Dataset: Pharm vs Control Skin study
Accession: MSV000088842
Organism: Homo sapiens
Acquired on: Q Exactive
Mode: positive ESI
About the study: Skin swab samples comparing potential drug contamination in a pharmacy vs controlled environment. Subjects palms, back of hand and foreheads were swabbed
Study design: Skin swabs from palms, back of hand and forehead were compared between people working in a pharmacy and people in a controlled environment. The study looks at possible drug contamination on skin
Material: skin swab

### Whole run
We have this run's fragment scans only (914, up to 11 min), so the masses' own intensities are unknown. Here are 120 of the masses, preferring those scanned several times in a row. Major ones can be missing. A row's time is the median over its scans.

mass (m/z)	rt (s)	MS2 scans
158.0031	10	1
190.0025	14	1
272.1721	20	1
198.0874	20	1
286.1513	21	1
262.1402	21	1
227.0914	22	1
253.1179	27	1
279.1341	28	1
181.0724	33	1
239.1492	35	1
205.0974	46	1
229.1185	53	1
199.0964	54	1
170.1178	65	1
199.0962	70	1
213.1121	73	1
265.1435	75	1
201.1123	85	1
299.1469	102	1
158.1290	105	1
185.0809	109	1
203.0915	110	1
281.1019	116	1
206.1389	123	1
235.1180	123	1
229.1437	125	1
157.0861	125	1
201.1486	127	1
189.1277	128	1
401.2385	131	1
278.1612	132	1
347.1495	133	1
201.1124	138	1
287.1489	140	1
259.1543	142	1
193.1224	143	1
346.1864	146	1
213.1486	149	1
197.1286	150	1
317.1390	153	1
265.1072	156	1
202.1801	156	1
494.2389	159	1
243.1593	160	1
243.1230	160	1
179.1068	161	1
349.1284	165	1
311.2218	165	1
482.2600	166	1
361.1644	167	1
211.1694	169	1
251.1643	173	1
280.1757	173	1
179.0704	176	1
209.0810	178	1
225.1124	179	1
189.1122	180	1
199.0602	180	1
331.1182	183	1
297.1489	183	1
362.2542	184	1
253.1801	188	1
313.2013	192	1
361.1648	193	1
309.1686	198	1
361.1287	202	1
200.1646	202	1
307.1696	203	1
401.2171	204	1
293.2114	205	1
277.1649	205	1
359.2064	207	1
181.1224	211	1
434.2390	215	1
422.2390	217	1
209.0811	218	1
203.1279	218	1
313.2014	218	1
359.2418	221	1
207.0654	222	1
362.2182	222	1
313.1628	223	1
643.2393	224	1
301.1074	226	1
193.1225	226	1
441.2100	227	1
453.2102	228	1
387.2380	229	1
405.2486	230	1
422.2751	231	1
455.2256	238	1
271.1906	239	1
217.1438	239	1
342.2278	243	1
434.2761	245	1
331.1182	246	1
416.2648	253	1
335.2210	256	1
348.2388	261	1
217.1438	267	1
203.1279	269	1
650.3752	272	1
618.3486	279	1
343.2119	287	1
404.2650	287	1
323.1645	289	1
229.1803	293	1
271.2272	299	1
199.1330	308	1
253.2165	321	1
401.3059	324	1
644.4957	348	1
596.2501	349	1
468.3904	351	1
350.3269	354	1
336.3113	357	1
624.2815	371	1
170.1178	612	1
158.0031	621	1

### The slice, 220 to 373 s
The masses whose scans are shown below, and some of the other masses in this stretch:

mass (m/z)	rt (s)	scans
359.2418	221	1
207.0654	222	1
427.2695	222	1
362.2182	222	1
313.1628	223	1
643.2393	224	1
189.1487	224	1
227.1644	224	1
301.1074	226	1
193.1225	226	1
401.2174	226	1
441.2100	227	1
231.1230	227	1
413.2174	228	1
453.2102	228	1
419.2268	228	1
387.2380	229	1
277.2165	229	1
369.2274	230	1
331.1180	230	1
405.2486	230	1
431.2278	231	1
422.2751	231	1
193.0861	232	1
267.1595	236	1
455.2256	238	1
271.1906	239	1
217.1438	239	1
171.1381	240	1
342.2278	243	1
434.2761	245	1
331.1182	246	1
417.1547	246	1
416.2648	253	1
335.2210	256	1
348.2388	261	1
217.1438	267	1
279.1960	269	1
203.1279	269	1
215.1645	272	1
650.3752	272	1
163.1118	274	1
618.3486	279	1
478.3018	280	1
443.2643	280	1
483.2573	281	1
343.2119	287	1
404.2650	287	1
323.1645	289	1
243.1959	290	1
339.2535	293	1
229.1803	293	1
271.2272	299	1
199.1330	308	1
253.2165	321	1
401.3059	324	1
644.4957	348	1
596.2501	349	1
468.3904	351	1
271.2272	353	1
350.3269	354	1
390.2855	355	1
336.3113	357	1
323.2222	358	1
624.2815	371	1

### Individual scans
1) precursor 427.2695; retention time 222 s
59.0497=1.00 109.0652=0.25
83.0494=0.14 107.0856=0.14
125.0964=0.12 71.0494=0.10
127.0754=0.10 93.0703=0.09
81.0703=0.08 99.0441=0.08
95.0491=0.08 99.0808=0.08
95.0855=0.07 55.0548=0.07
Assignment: Precursor ion composition C23H39O7+; no structure assigned.
Annotated peaks:
- 55.0548: C4H7+
- 59.0497: C3H7O+
- 71.0494: C4H7O+
- 81.0703: C6H9+
- 83.0494: C5H7O+
- 93.0703: C7H9+
- 95.0491: C6H7O+
- 95.0855: C7H11+
- 99.0441: C5H7O2+
- 99.0808: C6H11O+
- 107.0856: C8H11+
- 109.0652: C7H9O+
- 125.0964: C8H13O+
- 127.0754: C7H11O2+

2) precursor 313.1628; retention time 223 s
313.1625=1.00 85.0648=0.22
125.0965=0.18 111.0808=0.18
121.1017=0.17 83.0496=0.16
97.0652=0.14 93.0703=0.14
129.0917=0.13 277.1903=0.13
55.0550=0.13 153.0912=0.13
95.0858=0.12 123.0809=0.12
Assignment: C14H26NaO6+; most likely C14H26O6 as [M+Na]+. No structure assigned. This ion alone may not settle the call.
Annotated peaks:
- 55.0550: C4H7+
- 83.0496: C5H7O+
- 85.0648: C5H9O+
- 93.0703: C7H9+
- 95.0858: C7H11+
- 97.0652: C6H9O+
- 111.0808: C7H11O+
- 121.1017: C9H13+
- 125.0965: C8H13O+
- 129.0917: C7H13O2+
- 153.0912: C9H13O2+
- 313.1625: C14H26NaO6+ (precursor)

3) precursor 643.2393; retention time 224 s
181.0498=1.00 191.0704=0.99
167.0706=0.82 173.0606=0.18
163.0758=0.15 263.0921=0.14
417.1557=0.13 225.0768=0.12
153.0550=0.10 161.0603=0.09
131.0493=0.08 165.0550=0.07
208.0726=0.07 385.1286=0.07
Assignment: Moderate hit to HDPP-syringaresinol, c1c(C2OCC3C(c4cc(OC)c(OC(CO)C(=O)c5cc(OC)c(O)c(OC)c5)c(OC)c4)OCC23)cc(OC)c(O)c1OC; C33H38O13 as [M+H]+. The formula is firmer than the structure.
Annotated peaks:
- 131.0493: C9H7O+
- 153.0550: C8H9O3+
- 161.0603: C10H9O2+
- 163.0758: C10H11O2+
- 165.0550: C9H9O3+
- 167.0706: C9H11O3+
- 173.0606: C11H9O2+
- 181.0498: C9H9O4+
- 191.0704: C11H11O3+
- 225.0768: C11H13O5+
- 263.0921: C14H15O5+
- 385.1286: C21H21O7+
- 417.1557: C22H25O8+

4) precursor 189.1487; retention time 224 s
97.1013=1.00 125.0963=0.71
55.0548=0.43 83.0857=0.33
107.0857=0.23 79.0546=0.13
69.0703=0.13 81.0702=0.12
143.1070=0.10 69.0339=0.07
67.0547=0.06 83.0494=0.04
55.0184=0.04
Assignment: C10H21O3+; most likely C10H20O3 as [M+H]+. No structure assigned.
Annotated peaks:
- 55.0548: C4H7+
- 67.0547: C5H7+
- 69.0339: C4H5O+
- 69.0703: C5H9+
- 79.0546: C6H7+
- 81.0702: C6H9+
- 83.0857: C6H11+
- 97.1013: C7H13+ (loss of C3H8O3)
- 107.0857: C8H11+
- 125.0963: C8H13O+
- 143.1070: C8H15O2+ (loss of C2H6O)

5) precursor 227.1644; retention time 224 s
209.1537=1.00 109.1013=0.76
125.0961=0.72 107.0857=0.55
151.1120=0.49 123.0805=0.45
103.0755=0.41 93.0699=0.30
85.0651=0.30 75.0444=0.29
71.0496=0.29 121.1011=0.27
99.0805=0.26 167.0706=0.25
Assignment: C13H23O3+; most likely C13H22O3 as [M+H]+. No structure assigned.
Annotated peaks:
- 71.0496: C4H7O+
- 75.0444: C3H7O2+
- 85.0651: C5H9O+
- 93.0699: C7H9+
- 99.0805: C6H11O+
- 103.0755: C5H11O2+
- 107.0857: C8H11+
- 109.1013: C8H13+
- 121.1011: C9H13+
- 125.0961: C8H13O+
- 151.1120: C10H15O+ (loss of C3H8O2)
- 209.1537: C13H21O2+ (loss of H2O)

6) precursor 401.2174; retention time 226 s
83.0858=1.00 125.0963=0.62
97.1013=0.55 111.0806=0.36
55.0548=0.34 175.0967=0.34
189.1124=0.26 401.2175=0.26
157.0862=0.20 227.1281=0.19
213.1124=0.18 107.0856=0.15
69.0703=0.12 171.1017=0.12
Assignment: Best ion formula, uncertain: C20H33O8+.
Annotated peaks:
- 55.0548: C4H7+
- 69.0703: C5H9+
- 83.0858: C6H11+
- 97.1013: C7H13+
- 107.0856: C8H11+
- 111.0806: C7H11O+
- 125.0963: C8H13O+
- 157.0862: C8H13O3+
- 171.1017: C9H15O3+
- 175.0967: C8H15O4+
- 189.1124: C9H17O4+
- 213.1124: C11H17O4+
- 227.1281: C12H19O4+
- 401.2175: C20H33O8+ (precursor)

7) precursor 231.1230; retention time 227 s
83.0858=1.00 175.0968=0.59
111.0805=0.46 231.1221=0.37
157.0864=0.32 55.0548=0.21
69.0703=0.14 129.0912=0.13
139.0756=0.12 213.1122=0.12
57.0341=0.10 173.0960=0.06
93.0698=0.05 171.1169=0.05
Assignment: Ion formula C11H19O5+; adduct and structure open.
Annotated peaks:
- 55.0548: C4H7+
- 57.0341: C3H5O+
- 69.0703: C5H9+
- 83.0858: C6H11+
- 93.0698: C7H9+
- 111.0805: C7H11O+
- 129.0912: C7H13O2+
- 139.0756: C8H11O2+ (loss of C3H8O3)
- 157.0864: C8H13O3+ (loss of C3H6O2)
- 175.0968: C8H15O4+ (loss of C3H4O)
- 213.1122: C11H17O4+ (loss of H2O)
- 231.1221: C11H19O5+ (precursor)

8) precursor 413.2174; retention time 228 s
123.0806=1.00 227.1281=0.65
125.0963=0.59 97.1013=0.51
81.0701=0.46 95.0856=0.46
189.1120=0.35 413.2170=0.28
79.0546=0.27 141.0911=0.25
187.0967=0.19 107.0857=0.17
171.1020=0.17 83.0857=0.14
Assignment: Ion formula C21H33O8+; adduct and structure open. This ion alone may not settle the call.
Annotated peaks:
- 79.0546: C6H7+
- 81.0701: C6H9+
- 83.0857: C6H11+
- 95.0856: C7H11+
- 97.1013: C7H13+
- 107.0857: C8H11+
- 125.0963: C8H13O+
- 141.0911: C8H13O2+
- 171.1020: C9H15O3+
- 187.0967: C9H15O4+
- 189.1120: C9H17O4+
- 227.1281: C12H19O4+
- 413.2170: C21H33O8+ (precursor)

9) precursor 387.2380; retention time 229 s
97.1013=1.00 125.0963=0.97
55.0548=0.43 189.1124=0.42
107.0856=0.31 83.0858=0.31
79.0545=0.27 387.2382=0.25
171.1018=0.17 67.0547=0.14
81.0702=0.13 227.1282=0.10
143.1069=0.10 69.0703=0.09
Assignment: Ion formula C20H35O7+; adduct and structure open.
Annotated peaks:
- 55.0548: C4H7+
- 67.0547: C5H7+
- 69.0703: C5H9+
- 79.0545: C6H7+
- 81.0702: C6H9+
- 83.0858: C6H11+
- 97.1013: C7H13+
- 107.0856: C8H11+
- 125.0963: C8H13O+
- 143.1069: C8H15O2+
- 171.1018: C9H15O3+
- 189.1124: C9H17O4+
- 227.1282: C12H19O4+
- 387.2382: C20H35O7+ (precursor)

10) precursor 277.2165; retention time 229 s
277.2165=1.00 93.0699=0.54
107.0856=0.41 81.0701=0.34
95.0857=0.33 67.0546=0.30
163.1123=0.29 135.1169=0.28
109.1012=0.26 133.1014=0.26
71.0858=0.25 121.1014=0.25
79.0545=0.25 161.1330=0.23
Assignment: Ion formula C18H29O2+; adduct and structure open.
Annotated peaks:
- 67.0546: C5H7+
- 71.0858: C5H11+
- 79.0545: C6H7+
- 81.0701: C6H9+
- 93.0699: C7H9+
- 95.0857: C7H11+
- 107.0856: C8H11+
- 109.1012: C8H13+
- 121.1014: C9H13+
- 133.1014: C10H13+
- 135.1169: C10H15+
- 161.1330: C12H17+
- 163.1123: C11H15O+
- 277.2165: C18H29O2+ (precursor)

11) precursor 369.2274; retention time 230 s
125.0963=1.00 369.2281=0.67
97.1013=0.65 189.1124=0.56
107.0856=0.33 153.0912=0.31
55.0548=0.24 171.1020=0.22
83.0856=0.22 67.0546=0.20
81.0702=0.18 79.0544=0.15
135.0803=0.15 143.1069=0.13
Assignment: Ion formula C20H33O6+; adduct and structure open.
Annotated peaks:
- 55.0548: C4H7+
- 67.0546: C5H7+
- 79.0544: C6H7+
- 81.0702: C6H9+
- 83.0856: C6H11+
- 97.1013: C7H13+
- 107.0856: C8H11+
- 125.0963: C8H13O+
- 135.0803: C9H11O+
- 143.1069: C8H15O2+
- 153.0912: C9H13O2+
- 171.1020: C9H15O3+
- 189.1124: C9H17O4+
- 369.2281: C20H33O6+ (precursor)

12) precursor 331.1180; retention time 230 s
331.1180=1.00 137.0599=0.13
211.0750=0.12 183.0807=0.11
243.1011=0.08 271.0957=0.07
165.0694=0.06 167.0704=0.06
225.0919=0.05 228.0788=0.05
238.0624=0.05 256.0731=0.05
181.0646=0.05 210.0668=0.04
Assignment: Ion formula C18H19O6+; adduct and structure open.
Annotated peaks:
- 137.0599: C8H9O2+
- 165.0694: C13H9+
- 167.0704: C9H11O3+
- 181.0646: C13H9O+
- 183.0807: C13H11O+
- 211.0750: C14H11O2+
- 225.0919: C15H13O2+
- 228.0788: C14H12O3+•
- 238.0624: C15H10O3+•
- 243.1011: C15H15O3+ (loss of C3H4O3)
- 256.0731: C15H12O4+•
- 331.1180: C18H19O6+ (precursor)

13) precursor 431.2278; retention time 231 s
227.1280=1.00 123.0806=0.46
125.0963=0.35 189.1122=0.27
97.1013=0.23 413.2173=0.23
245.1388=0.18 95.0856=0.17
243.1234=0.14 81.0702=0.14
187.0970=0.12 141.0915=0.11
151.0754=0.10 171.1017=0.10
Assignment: Ion formula C21H35O9+; adduct and structure open.
Annotated peaks:
- 81.0702: C6H9+
- 95.0856: C7H11+
- 97.1013: C7H13+
- 125.0963: C8H13O+
- 141.0915: C8H13O2+
- 151.0754: C9H11O2+
- 171.1017: C9H15O3+
- 187.0970: C9H15O4+
- 189.1122: C9H17O4+
- 227.1280: C12H19O4+
- 243.1234: C12H19O5+
- 245.1388: C12H21O5+
- 413.2173: C21H33O8+ (loss of H2O)

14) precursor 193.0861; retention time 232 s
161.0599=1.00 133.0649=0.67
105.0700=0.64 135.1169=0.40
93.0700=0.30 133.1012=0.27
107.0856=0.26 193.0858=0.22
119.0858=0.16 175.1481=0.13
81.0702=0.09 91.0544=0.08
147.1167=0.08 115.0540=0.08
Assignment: Ion formula C11H13O3+; adduct and structure open.
Annotated peaks:
- 81.0702: C6H9+
- 91.0544: C7H7+
- 93.0700: C7H9+
- 105.0700: C8H9+ (loss of C3H4O3)
- 107.0856: C8H11+ (loss of C3H2O3)
- 115.0540: C9H7+ (loss of C2H6O3)
- 119.0858: C9H11+ (loss of C2H2O3)
- 133.0649: C9H9O+ (loss of C2H4O2)
- 161.0599: C10H9O2+ (loss of CH4O)
- 193.0858: C11H13O3+ (precursor)

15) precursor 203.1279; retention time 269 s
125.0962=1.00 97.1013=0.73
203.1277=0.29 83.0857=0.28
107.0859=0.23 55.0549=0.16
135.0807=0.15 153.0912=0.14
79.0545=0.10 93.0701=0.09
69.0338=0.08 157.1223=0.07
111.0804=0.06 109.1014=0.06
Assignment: Ion formula C10H19O4+; adduct and structure open. May be an in-source fragment.
Annotated peaks:
- 55.0549: C4H7+
- 69.0338: C4H5O+
- 79.0545: C6H7+
- 83.0857: C6H11+
- 93.0701: C7H9+
- 97.1013: C7H13+
- 107.0859: C8H11+
- 109.1014: C8H13+ (loss of C2H6O4)
- 111.0804: C7H11O+ (loss of C3H8O3)
- 125.0962: C8H13O+ (loss of C2H6O3)
- 135.0807: C9H11O+
- 153.0912: C9H13O2+
- 157.1223: C9H17O2+ (loss of CH2O2)
- 203.1277: C10H19O4+ (precursor)

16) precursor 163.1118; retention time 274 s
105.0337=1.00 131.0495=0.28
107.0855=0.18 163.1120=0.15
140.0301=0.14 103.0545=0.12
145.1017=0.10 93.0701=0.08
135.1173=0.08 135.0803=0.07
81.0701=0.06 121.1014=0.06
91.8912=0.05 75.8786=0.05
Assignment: Ion formula C11H15O+; adduct and structure open.
Annotated peaks:
- 81.0701: C6H9+ (loss of C5H6O)
- 93.0701: C7H9+ (loss of C4H6O)
- 103.0545: C8H7+ (loss of C3H8O)
- 105.0337: C7H5O+ (loss of C4H10)
- 107.0855: C8H11+ (loss of C3H4O)
- 121.1014: C9H13+ (loss of C2H2O)
- 135.0803: C9H11O+ (loss of C2H4)
- 135.1173: C10H15+ (loss of CO)
- 145.1017: C11H13+ (loss of H2O)
- 163.1120: C11H15O+ (precursor)

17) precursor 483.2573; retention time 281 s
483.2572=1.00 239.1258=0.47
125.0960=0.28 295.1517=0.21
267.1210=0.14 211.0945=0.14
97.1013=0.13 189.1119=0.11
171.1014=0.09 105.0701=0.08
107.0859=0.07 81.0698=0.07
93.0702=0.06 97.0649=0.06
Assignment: C23H40NaO9+; most likely C23H40O9 as [M+Na]+. No structure assigned.
Annotated peaks:
- 81.0698: C6H9+
- 93.0702: C7H9+
- 97.0649: C6H9O+
- 97.1013: C7H13+
- 105.0701: C8H9+
- 107.0859: C8H11+
- 125.0960: C8H13O+
- 171.1014: C9H15O3+
- 189.1119: C9H17O4+
- 211.0945: C9H16NaO4+
- 239.1258: C11H20NaO4+
- 267.1210: C12H20NaO5+
- 295.1517: C14H24NaO5+
- 483.2572: C23H40NaO9+ (precursor)
Ranked candidates for C23H40O9 [M+Na]+:
- CCOC(=O)CCCCCCCC(=O)OCC(CO)OC(=O)CCCCCCCC(=O)O (in silico) 0.07
- CCOC(=O)CCCCCCCC(=O)OCC(O)COC(=O)CCCCCCCC(=O)O (in silico) 0.03
- not listed 0.90

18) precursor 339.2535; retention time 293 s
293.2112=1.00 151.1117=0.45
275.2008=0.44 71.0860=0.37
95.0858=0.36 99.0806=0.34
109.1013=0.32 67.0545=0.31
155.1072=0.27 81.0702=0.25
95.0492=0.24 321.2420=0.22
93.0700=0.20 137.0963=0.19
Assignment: C20H35O4+; most likely C20H34O4 as [M+H]+. No structure assigned.
Annotated peaks:
- 67.0545: C5H7+
- 71.0860: C5H11+
- 81.0702: C6H9+
- 93.0700: C7H9+
- 95.0492: C6H7O+
- 95.0858: C7H11+
- 99.0806: C6H11O+
- 109.1013: C8H13+
- 137.0963: C9H13O+
- 151.1117: C10H15O+
- 155.1072: C9H15O2+
- 275.2008: C18H27O2+
- 293.2112: C18H29O3+ (loss of C2H6O)
- 321.2420: C20H33O3+ (loss of H2O)

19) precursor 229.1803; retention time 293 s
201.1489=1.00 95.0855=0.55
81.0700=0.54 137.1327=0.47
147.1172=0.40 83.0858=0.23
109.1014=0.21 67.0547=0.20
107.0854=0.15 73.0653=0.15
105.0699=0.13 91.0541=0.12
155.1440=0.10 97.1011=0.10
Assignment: C13H25O3+; most likely C13H24O3 as [M+H]+. No structure assigned.
Annotated peaks:
- 67.0547: C5H7+
- 73.0653: C4H9O+
- 81.0700: C6H9+
- 83.0858: C6H11+
- 91.0541: C7H7+
- 95.0855: C7H11+
- 97.1011: C7H13+
- 105.0699: C8H9+
- 107.0854: C8H11+
- 109.1014: C8H13+
- 137.1327: C10H17+ (loss of C3H8O3)
- 147.1172: C11H15+
- 155.1440: C10H19O+ (loss of C3H6O2)
- 201.1489: C11H21O3+ (loss of C2H4)

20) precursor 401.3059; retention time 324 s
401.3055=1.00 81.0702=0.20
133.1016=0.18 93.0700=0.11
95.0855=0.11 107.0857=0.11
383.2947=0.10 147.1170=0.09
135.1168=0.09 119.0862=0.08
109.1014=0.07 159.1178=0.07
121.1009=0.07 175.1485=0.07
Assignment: Ion formula C26H41O3+; adduct and structure open.
Annotated peaks:
- 81.0702: C6H9+
- 93.0700: C7H9+
- 95.0855: C7H11+
- 107.0857: C8H11+
- 109.1014: C8H13+
- 119.0862: C9H11+
- 121.1009: C9H13+
- 133.1016: C10H13+
- 135.1168: C10H15+
- 147.1170: C11H15+
- 159.1178: C12H15+
- 175.1485: C13H19+
- 383.2947: C26H39O2+ (loss of H2O)
- 401.3055: C26H41O3+ (precursor)
Ranked candidates for C26H40O3 [M+H]+:
- C#COC1CCC2(C)C(CCC3C2CCC2(C)C(C(C)CCC(=O)O)CCC32)C1 0.16
- CC=C1C(=O)C2C(CCC3(C)C(C(C)CCC(=O)O)CCC23)C2(C)CCCCC12 0.07
- CC(=O)C1CCC2C3CCC4CC(O)(C#CCCCO)CCC4(C)C3CCC12C 0.06
- C#CCC1(O)CCC2(C)C(CCC3C2CCC2(C)C3CCC2C2(C)OCCO2)C1 0.06
- 3-hydroxy-24,25,26,27-tetranortirucall-7-ene-23(21)-lactone, CC1(C)C(O)CCC2(C)C3CCC4(C)C(C5COC(=O)C5)CCC4(C)C3=CCC12 0.04
- not listed 0.61

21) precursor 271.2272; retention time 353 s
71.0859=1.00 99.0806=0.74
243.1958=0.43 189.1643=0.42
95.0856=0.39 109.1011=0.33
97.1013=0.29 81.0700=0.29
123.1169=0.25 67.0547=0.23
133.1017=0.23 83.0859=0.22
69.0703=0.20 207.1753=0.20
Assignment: C16H31O3+; most likely C16H30O3 as [M+H]+. No structure assigned.
Annotated peaks:
- 67.0547: C5H7+
- 69.0703: C5H9+
- 71.0859: C5H11+
- 81.0700: C6H9+
- 83.0859: C6H11+
- 95.0856: C7H11+
- 97.1013: C7H13+
- 99.0806: C6H11O+
- 109.1011: C8H13+
- 123.1169: C9H15+
- 133.1017: C10H13+
- 189.1643: C14H21+
- 207.1753: C14H23O+
- 243.1958: C14H27O3+ (loss of C2H4)
Ranked candidates for C16H30O3 [M+H]+:
- ethyl 9-oxotetradecanoate, CCCCCC(=O)CCCCCCCC(=O)OCC 0.49
- not listed 0.51

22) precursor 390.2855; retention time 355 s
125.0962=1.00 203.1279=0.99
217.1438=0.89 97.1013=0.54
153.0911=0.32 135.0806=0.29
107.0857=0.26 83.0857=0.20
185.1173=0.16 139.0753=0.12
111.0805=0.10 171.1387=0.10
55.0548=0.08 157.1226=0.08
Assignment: C20H40NO6+; most likely C20H36O6 as [M+NH4]+. No structure assigned.
Annotated peaks:
- 55.0548: C4H7+
- 83.0857: C6H11+
- 97.1013: C7H13+
- 107.0857: C8H11+
- 111.0805: C7H11O+
- 125.0962: C8H13O+
- 135.0806: C9H11O+
- 139.0753: C8H11O2+
- 153.0911: C9H13O2+
- 157.1226: C9H17O2+
- 171.1387: C10H19O2+
- 185.1173: C10H17O3+
- 203.1279: C10H19O4+
- 217.1438: C11H21O4+

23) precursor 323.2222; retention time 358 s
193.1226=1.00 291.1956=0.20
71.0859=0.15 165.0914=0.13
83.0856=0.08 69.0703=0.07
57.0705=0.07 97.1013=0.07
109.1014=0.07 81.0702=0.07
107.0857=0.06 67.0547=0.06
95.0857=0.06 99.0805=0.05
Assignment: Ion formula C19H31O4+; adduct and structure open.
Annotated peaks:
- 57.0705: C4H9+
- 67.0547: C5H7+
- 69.0703: C5H9+
- 71.0859: C5H11+
- 81.0702: C6H9+
- 83.0856: C6H11+
- 95.0857: C7H11+
- 97.1013: C7H13+
- 99.0805: C6H11O+
- 107.0857: C8H11+
- 109.1014: C8H13+
- 165.0914: C10H13O2+
- 193.1226: C12H17O2+
- 291.1956: C18H27O3+ (loss of CH4O)

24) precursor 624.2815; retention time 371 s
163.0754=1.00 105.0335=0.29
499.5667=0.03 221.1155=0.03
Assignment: C34H42NO10+; most likely C34H38O10 as [M+NH4]+. No structure assigned.
Annotated peaks:
- 105.0335: C7H5O+
- 163.0754: C10H11O2+

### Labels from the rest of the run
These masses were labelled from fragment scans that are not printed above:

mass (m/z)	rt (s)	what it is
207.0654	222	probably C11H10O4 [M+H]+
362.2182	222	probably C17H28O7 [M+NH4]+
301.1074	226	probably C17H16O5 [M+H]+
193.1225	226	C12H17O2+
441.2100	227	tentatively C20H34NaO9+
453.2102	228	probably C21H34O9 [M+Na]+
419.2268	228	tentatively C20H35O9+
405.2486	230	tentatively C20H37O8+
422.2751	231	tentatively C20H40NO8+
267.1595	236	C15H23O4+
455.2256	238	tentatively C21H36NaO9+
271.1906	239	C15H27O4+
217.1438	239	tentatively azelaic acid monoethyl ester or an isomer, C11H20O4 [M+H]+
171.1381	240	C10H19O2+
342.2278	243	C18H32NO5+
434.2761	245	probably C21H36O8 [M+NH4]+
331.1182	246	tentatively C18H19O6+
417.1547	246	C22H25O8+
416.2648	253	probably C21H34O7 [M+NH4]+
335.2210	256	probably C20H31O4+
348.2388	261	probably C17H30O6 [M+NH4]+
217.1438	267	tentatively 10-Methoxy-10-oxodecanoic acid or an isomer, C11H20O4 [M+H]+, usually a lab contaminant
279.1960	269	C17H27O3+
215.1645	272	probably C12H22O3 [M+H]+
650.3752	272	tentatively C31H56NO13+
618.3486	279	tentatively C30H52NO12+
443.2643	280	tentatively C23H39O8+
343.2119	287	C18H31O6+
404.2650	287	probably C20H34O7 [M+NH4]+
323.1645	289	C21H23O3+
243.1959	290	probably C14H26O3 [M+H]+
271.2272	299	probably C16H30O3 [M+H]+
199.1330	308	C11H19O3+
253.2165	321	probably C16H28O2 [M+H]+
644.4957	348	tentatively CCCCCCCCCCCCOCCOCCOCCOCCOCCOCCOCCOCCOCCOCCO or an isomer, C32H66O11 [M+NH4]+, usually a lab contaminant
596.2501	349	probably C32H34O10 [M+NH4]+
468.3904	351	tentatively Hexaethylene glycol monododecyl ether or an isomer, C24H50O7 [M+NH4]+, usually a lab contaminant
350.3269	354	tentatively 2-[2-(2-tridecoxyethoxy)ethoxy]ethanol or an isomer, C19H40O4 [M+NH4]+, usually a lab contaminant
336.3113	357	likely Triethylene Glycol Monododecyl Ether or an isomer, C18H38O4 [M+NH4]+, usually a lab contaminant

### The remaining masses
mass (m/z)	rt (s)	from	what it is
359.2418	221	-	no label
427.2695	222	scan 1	C23H39O7+
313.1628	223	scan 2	probably C14H26O6 [M+Na]+
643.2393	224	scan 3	tentatively HDPP-syringaresinol or an isomer, C33H38O13 [M+H]+
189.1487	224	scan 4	probably C10H20O3 [M+H]+
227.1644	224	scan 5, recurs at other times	probably C13H22O3 [M+H]+ (perhaps background, or a peak's tail)
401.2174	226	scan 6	tentatively C20H33O8+
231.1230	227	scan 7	C11H19O5+
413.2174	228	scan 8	probably C21H33O8+
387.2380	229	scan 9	C20H35O7+
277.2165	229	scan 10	C18H29O2+
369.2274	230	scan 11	C20H33O6+
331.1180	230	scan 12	C18H19O6+
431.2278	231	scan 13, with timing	probably [M+H]+ of the molecule that gives 453.2102 (C21H34O9)
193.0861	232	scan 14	C11H13O3+
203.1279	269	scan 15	C10H19O4+
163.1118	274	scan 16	C11H15O+
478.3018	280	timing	probably [M+NH4]+ of the molecule that gives 483.2573 (C23H40O9)
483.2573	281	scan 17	probably C23H40O9 [M+Na]+
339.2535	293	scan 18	probably C20H34O4 [M+H]+
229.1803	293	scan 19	probably C13H24O3 [M+H]+
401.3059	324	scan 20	C26H41O3+
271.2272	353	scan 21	probably C16H30O3 [M+H]+
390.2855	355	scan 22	probably C20H36O6 [M+NH4]+
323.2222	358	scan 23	C19H31O4+
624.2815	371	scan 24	probably C34H38O10 [M+NH4]+

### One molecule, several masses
- At 228 s, 2 masses probably come from one molecule, C21H34O9: 453.2102 [M+Na]+ and 431.2278 [M+H]+.
- At 281 s, 2 masses probably come from one molecule, C23H40O9: 483.2573 [M+Na]+ and 478.3018 [M+NH4]+.